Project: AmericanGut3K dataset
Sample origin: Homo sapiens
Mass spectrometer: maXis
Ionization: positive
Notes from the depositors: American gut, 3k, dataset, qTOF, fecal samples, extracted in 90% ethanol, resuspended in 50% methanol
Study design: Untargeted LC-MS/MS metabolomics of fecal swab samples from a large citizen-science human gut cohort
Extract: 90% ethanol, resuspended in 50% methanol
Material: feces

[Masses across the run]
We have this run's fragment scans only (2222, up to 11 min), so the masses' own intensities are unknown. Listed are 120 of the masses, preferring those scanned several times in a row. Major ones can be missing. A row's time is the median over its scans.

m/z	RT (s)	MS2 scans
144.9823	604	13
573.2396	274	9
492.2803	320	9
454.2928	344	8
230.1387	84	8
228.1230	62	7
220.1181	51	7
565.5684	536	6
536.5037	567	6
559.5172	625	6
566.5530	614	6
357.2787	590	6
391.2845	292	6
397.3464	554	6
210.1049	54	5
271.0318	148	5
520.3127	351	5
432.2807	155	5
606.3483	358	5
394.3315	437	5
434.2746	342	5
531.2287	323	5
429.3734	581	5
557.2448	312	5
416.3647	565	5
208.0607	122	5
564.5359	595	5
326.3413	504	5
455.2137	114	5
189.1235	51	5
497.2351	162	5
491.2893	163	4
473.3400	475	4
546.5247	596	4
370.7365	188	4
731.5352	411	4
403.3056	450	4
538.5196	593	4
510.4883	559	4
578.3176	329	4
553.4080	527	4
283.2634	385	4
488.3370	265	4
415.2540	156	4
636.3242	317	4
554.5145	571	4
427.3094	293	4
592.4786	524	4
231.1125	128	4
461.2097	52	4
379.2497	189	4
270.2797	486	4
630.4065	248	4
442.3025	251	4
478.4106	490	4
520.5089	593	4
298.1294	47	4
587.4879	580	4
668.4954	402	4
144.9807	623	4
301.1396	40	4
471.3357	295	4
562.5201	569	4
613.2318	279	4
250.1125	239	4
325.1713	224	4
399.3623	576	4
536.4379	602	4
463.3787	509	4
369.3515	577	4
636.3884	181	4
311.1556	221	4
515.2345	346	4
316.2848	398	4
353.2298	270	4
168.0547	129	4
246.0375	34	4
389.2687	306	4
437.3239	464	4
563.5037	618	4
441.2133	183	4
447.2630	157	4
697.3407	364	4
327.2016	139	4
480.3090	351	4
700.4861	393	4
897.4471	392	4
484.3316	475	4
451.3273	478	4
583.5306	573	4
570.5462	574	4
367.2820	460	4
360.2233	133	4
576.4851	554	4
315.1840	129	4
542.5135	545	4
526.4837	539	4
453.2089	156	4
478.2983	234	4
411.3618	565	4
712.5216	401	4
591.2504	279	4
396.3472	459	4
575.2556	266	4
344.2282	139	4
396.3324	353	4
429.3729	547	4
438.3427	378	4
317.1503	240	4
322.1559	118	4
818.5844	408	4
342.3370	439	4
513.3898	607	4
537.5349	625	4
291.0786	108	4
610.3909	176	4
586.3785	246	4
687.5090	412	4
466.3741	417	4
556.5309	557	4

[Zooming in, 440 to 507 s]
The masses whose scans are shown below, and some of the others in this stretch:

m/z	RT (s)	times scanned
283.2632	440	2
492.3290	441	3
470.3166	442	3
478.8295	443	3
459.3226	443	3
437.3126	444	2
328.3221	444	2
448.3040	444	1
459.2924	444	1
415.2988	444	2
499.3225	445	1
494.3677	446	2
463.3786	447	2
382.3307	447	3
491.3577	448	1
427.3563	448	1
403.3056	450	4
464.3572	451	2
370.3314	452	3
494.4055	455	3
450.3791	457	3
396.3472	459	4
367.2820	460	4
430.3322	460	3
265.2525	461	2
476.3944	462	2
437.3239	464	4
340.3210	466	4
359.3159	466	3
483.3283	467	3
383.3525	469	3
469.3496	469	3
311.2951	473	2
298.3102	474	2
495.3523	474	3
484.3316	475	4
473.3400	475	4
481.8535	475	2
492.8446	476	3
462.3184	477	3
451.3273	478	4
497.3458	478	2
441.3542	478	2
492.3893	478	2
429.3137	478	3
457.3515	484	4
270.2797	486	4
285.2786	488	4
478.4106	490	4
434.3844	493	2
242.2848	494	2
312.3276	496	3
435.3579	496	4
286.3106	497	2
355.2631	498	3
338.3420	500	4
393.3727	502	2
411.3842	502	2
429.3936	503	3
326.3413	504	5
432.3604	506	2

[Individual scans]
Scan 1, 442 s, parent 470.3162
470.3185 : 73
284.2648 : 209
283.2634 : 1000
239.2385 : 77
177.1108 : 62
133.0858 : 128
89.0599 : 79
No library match. Formula: undetermined. Low-mass fragments fit 89.0599 C4H9O2+.

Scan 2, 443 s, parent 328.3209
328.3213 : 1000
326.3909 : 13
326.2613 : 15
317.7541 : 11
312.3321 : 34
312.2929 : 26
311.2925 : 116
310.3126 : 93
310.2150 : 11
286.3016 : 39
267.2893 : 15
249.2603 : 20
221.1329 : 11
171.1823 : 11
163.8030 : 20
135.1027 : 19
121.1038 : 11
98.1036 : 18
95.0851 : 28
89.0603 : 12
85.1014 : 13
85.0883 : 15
Composition C20H42NO2+; not identified further.

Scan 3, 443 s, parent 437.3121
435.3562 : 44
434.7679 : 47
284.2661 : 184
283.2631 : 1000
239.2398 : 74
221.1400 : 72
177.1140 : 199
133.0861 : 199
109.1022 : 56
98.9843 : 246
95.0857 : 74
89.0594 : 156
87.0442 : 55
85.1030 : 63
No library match. Formula: undetermined. Low-mass fragments fit 95.0857 C7H11+, 89.0594 C4H9O2+, 87.0442 C4H7O2+. Possible markers: 89.0594 (polyethylene glycol unit).

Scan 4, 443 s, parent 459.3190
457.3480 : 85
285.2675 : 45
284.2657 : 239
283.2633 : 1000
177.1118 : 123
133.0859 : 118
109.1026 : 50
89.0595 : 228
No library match. Formula: undetermined. Low-mass fragments fit 89.0595 C4H9O2+. Possible markers: 89.0595 (polyethylene glycol unit).

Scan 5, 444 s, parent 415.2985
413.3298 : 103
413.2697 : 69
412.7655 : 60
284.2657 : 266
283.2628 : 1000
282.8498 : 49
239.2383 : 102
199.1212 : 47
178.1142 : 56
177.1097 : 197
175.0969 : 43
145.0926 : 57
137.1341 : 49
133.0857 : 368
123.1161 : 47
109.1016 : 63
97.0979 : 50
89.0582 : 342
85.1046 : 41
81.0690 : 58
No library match. Formula: undetermined. Low-mass fragments fit 109.1016 C8H13+.

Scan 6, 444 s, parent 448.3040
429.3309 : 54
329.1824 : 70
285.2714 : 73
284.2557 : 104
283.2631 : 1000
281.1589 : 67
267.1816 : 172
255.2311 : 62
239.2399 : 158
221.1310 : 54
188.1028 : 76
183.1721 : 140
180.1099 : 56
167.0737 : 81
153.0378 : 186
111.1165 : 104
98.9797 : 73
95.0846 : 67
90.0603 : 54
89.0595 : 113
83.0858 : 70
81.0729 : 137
Ion formula probably C26H42NO5+. A better scan would help confirm this.
Peak formulas, by exact mass: m/z 83.0858 C6H11+ | m/z 95.0846 C7H11+ | m/z 111.1165 C8H15+ | m/z 255.2311 C16H31O2+ (C10H11NO3 lost) | m/z 283.2631 C18H35O2+ (C8H7NO3 lost)

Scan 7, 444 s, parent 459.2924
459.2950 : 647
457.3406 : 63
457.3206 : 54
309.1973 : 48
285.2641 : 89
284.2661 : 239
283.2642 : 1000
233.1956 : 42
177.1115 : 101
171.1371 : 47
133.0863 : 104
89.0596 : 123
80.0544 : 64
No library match. Formula: undetermined. Low-mass fragments fit 89.0596 C4H9O2+.

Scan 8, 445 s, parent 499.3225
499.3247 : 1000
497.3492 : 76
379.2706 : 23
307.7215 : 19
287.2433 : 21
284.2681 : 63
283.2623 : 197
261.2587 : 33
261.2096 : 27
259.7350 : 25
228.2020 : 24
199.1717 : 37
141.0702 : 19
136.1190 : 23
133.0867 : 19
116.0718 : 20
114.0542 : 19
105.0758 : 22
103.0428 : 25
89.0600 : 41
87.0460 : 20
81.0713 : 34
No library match. Formula: undetermined. Low-mass fragments fit 141.0702 C11H9+, 89.0600 C4H9O2+. Possible markers: 89.0600 (polyethylene glycol unit).

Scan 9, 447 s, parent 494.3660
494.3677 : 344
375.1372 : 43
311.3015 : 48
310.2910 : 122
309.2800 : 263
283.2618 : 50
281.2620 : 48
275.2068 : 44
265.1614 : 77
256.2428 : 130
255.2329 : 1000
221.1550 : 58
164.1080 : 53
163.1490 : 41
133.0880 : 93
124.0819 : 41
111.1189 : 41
Ion formula probably C29H52NO3S+.

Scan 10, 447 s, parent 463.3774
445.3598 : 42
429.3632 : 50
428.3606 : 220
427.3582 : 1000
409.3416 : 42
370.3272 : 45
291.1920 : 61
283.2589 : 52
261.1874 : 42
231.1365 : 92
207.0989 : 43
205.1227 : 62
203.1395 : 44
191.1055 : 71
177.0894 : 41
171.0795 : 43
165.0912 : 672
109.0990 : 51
Composition C29H51O4+; not identified further. A better scan would help confirm this.
Peak formulas, by exact mass: m/z 165.0912 C10H13O2+ | m/z 171.0795 C12H11O+ | m/z 205.1227 C13H17O2+ | m/z 427.3582 C29H47O2+ (2 H2O lost)
Possible structures for C29H50O4 [M+H]+ (probability): Alpha-Tocospiro A, CC(=O)C1(O)C(C)=C(C)C(=O)C12CCC(C)(CCCC(C)CCCC(C)CCCC(C)C)O2 (12%) | CC1=C(C)C(=O)C(CCC(C)(O)CCCC(C)CCCC(C)CCCC(C)(C)O)=C(C)C1=O (3%) | none of these (85%)

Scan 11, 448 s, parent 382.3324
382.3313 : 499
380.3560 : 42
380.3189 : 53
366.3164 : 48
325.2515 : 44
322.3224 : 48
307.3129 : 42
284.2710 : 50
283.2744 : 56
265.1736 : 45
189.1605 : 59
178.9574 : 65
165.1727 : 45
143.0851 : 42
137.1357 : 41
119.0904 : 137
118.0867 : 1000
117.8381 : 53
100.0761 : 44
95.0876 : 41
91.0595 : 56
Ion C23H44NO3+, likely [M+H]+ of C23H43NO3; structure open. Class: Carboxylic acids and derivatives.
Peak formulas, by exact mass: m/z 100.0761 C5H10NO+ | m/z 118.0867 C5H12NO2+ | m/z 143.0851 C11H11+ | m/z 382.3313 C23H44NO3+ (precursor)

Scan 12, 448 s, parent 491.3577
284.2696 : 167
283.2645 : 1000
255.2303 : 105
Composition C26H51O8+; not identified further. A better scan would help confirm this.

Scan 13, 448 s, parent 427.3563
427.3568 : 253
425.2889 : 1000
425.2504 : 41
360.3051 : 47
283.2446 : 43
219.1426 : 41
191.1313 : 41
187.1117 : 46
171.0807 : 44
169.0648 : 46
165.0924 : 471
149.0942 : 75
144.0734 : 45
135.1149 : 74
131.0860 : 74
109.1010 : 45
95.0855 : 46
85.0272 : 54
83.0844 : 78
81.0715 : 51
Composition C29H47O2+; not identified further. A better scan would help confirm this.

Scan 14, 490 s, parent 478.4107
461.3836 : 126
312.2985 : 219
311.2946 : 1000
Composition C26H56NO6+; not identified further. Some main peaks are unassigned, so the spectrum may be mixed.

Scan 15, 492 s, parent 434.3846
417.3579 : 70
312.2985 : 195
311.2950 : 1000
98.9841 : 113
Composition C24H52NO5+; not identified further. Some main peaks are unassigned, so the spectrum may be mixed.

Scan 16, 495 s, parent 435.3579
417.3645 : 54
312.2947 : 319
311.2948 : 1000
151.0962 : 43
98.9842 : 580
Ion formula probably C24H52O4P+. A better scan would help confirm this.

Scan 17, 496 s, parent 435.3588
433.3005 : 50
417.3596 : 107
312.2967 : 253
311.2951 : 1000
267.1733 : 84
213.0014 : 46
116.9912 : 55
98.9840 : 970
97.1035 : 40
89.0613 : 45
Composition C24H52O4P+; not identified further. A better scan would help confirm this.

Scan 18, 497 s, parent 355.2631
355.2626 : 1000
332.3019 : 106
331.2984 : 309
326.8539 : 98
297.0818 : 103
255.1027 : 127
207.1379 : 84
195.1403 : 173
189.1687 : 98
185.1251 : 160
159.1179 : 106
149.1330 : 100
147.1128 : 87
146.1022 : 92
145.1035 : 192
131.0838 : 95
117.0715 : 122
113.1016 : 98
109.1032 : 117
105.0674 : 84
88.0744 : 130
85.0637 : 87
Ion formula probably C24H35O2+. A better scan would help confirm this. Some main peaks are unassigned, so the spectrum may be mixed.

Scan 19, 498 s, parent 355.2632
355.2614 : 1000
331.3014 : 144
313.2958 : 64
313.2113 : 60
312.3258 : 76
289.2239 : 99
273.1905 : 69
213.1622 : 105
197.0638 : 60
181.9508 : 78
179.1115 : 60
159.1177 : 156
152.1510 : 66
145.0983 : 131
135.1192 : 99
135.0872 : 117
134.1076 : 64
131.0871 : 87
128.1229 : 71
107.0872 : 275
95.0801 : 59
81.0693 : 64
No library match. Formula: undetermined. Low-mass fragments fit 81.0693 C6H9+.

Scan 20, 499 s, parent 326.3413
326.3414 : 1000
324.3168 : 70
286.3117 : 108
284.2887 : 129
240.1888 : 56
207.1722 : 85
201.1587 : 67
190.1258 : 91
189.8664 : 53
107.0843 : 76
Ion formula probably C21H44NO+. A better scan would help confirm this.

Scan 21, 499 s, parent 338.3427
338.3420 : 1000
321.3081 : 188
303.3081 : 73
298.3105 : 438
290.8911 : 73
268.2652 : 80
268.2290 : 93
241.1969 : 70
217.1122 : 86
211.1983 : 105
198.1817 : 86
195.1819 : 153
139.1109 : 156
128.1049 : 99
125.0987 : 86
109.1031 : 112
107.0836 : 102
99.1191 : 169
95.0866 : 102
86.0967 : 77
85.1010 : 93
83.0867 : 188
Composition C22H44NO+; not identified further. A better scan would help confirm this.

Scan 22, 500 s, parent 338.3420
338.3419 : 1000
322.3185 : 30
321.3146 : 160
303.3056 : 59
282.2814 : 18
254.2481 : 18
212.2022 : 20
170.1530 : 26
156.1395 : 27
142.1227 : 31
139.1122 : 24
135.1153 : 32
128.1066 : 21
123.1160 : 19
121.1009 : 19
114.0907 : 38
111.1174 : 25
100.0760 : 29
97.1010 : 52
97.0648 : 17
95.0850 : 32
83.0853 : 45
Tentatively the lipid FA 22:1 amide (C22H43NO, [M+H]+).
Peak formulas, by exact mass: m/z 83.0853 C6H11+ | m/z 95.0850 C7H11+ | m/z 97.0648 C6H9O+ | m/z 97.1010 C7H13+ | m/z 100.0760 C5H10NO+ | m/z 111.1174 C8H15+ | m/z 114.0907 C6H12NO+ | m/z 121.1009 C9H13+ | m/z 123.1160 C9H15+ | m/z 128.1066 C7H14NO+ | m/z 139.1122 C9H15O+ (C13H29N lost) | m/z 142.1227 C8H16NO+ (C14H28 lost) | m/z 170.1530 C10H20NO+ (C12H24 lost) | m/z 254.2481 C16H32NO+ (C6H12 lost) | m/z 321.3146 C22H41O+ (NH3 lost) | m/z 338.3419 C22H44NO+ (precursor)

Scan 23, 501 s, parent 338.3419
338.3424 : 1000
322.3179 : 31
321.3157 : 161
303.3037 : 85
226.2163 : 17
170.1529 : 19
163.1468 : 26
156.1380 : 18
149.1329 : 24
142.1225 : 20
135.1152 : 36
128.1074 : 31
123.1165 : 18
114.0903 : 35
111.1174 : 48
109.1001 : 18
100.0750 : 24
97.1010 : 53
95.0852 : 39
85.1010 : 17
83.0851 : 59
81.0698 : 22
Tentatively the lipid FA 22:1 amide (C22H43NO, [M+H]+).
Peak formulas, by exact mass: m/z 81.0698 C6H9+ | m/z 83.0851 C6H11+ | m/z 85.1010 C6H13+ | m/z 95.0852 C7H11+ | m/z 97.1010 C7H13+ | m/z 100.0750 C5H10NO+ | m/z 111.1174 C8H15+ | m/z 123.1165 C9H15+ | m/z 128.1074 C7H14NO+ | m/z 142.1225 C8H16NO+ (C14H28 lost) | m/z 149.1329 C11H17+ | m/z 156.1380 C9H18NO+ (C13H26 lost) | m/z 170.1529 C10H20NO+ (C12H24 lost) | m/z 226.2163 C14H28NO+ (C8H16 lost) | m/z 303.3037 C22H39+ (H2O + NH3 lost) | m/z 321.3157 C22H41O+ (NH3 lost) | m/z 338.3424 C22H44NO+ (precursor)

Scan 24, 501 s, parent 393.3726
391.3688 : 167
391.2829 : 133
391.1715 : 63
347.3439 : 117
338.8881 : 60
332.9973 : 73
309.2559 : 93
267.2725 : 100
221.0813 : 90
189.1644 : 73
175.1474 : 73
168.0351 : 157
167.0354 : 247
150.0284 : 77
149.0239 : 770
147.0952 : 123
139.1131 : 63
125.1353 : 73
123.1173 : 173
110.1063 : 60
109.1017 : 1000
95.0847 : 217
Ion formula probably C26H49O2+.

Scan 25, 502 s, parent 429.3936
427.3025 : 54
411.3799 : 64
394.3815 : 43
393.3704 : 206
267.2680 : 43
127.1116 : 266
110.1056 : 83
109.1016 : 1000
Composition C26H53O4+; not identified further. A better scan would help confirm this.
Peak formulas, by exact mass: m/z 109.1016 C8H13+ | m/z 127.1116 C8H15O+ | m/z 267.2680 C18H35O+ (C8H18O3 lost)

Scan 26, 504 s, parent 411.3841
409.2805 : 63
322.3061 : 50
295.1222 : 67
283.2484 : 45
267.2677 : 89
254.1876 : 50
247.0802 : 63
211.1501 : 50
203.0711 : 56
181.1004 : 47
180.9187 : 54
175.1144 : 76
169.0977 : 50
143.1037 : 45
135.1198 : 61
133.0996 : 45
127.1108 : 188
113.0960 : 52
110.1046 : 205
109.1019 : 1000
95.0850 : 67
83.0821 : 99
Ion formula probably C26H51O3+.
Peak formulas, by exact mass: m/z 95.0850 C7H11+ | m/z 109.1019 C8H13+ | m/z 113.0960 C7H13O+ | m/z 127.1108 C8H15O+ | m/z 267.2677 C18H35O+ (C8H16O2 lost)
Possible structures for C26H50O3 [M+H]+ (probability): 4-(oxolan-2-yl)butan-2-yl octadecanoate, CCCCCCCCCCCCCCCCCC(=O)OC(C)CCC1CCCO1 (14%) | 6-(oxiran-2-yl)hexyl octadecanoate, CCCCCCCCCCCCCCCCCC(=O)OCCCCCCC1CO1 (4%) | octyl (Z,12R)-12-hydroxyoctadec-9-enoate, CCCCCCCCOC(=O)CCCCCCCC=CCC(O)CCCCCC (3%) | none of these (79%)

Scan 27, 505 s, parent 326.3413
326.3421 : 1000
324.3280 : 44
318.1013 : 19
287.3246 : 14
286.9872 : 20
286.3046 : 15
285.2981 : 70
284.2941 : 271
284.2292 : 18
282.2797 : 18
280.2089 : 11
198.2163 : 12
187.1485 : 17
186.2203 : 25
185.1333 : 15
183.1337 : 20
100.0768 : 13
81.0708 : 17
Ion formula probably C21H44NO+.
Peak formulas, by exact mass: m/z 81.0708 C6H9+ | m/z 282.2797 C18H36NO+ (C3H8 lost) | m/z 284.2941 C18H38NO+ (C3H6 lost) | m/z 326.3421 C21H44NO+ (precursor)
Possible structures for C21H43NO [M+H]+ (probability): N-propan-2-yloctadecanamide, CCCCCCCCCCCCCCCCCC(=O)NC(C)C (11%) | 16-methyl-N-propan-2-ylheptadecanamide, CC(C)CCCCCCCCCCCCCCC(=O)NC(C)C (6%) | N-propyloctadecanamide, CCCCCCCCCCCCCCCCCC(=O)NCCC (3%) | none of these (80%)

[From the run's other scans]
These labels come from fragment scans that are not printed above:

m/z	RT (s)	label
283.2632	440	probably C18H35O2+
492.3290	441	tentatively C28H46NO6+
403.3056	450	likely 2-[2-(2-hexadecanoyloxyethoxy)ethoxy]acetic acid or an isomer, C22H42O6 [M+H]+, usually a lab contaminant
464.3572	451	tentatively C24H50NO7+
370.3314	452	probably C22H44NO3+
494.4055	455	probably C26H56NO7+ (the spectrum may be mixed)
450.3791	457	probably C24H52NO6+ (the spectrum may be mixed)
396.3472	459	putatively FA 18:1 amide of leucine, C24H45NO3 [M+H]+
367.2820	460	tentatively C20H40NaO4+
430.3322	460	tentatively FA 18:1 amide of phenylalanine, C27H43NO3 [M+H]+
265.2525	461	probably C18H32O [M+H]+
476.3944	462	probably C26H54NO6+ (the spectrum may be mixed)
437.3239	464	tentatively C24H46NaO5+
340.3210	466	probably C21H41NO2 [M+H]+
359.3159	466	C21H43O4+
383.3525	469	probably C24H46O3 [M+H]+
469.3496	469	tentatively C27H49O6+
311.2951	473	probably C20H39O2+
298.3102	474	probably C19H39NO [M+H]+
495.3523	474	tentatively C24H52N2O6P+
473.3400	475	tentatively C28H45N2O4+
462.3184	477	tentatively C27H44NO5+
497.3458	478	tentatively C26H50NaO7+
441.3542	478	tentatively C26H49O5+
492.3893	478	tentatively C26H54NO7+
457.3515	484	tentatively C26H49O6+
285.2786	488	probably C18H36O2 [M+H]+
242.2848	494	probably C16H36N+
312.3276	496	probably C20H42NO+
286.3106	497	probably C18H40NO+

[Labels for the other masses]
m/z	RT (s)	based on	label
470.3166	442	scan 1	not assigned
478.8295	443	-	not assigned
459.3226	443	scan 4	not assigned
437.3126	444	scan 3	not assigned
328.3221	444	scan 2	probably C20H42NO2+
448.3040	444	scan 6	tentatively C26H42NO5+
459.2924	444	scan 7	not assigned
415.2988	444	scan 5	not assigned
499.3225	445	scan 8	not assigned
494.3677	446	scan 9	tentatively C29H52NO3S+
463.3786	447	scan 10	probably C29H51O4+
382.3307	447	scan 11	probably C23H43NO3 [M+H]+
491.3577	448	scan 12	probably C26H51O8+
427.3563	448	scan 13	probably C29H47O2+
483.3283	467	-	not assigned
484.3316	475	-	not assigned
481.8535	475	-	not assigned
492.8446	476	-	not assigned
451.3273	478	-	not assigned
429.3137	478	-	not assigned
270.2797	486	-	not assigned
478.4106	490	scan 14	probably C26H56NO6+ (the spectrum may be mixed)
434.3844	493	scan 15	probably C24H52NO5+ (the spectrum may be mixed)
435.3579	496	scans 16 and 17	tentatively C24H52O4P+
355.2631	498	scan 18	tentatively C24H35O2+ (the spectrum may be mixed)
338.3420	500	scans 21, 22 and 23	tentatively FA 22:1 amide, C22H43NO [M+H]+, usually a lab contaminant
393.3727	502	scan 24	tentatively C26H49O2+
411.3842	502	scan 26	tentatively C26H51O3+
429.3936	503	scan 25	probably C26H53O4+
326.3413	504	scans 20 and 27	tentatively C21H44NO+
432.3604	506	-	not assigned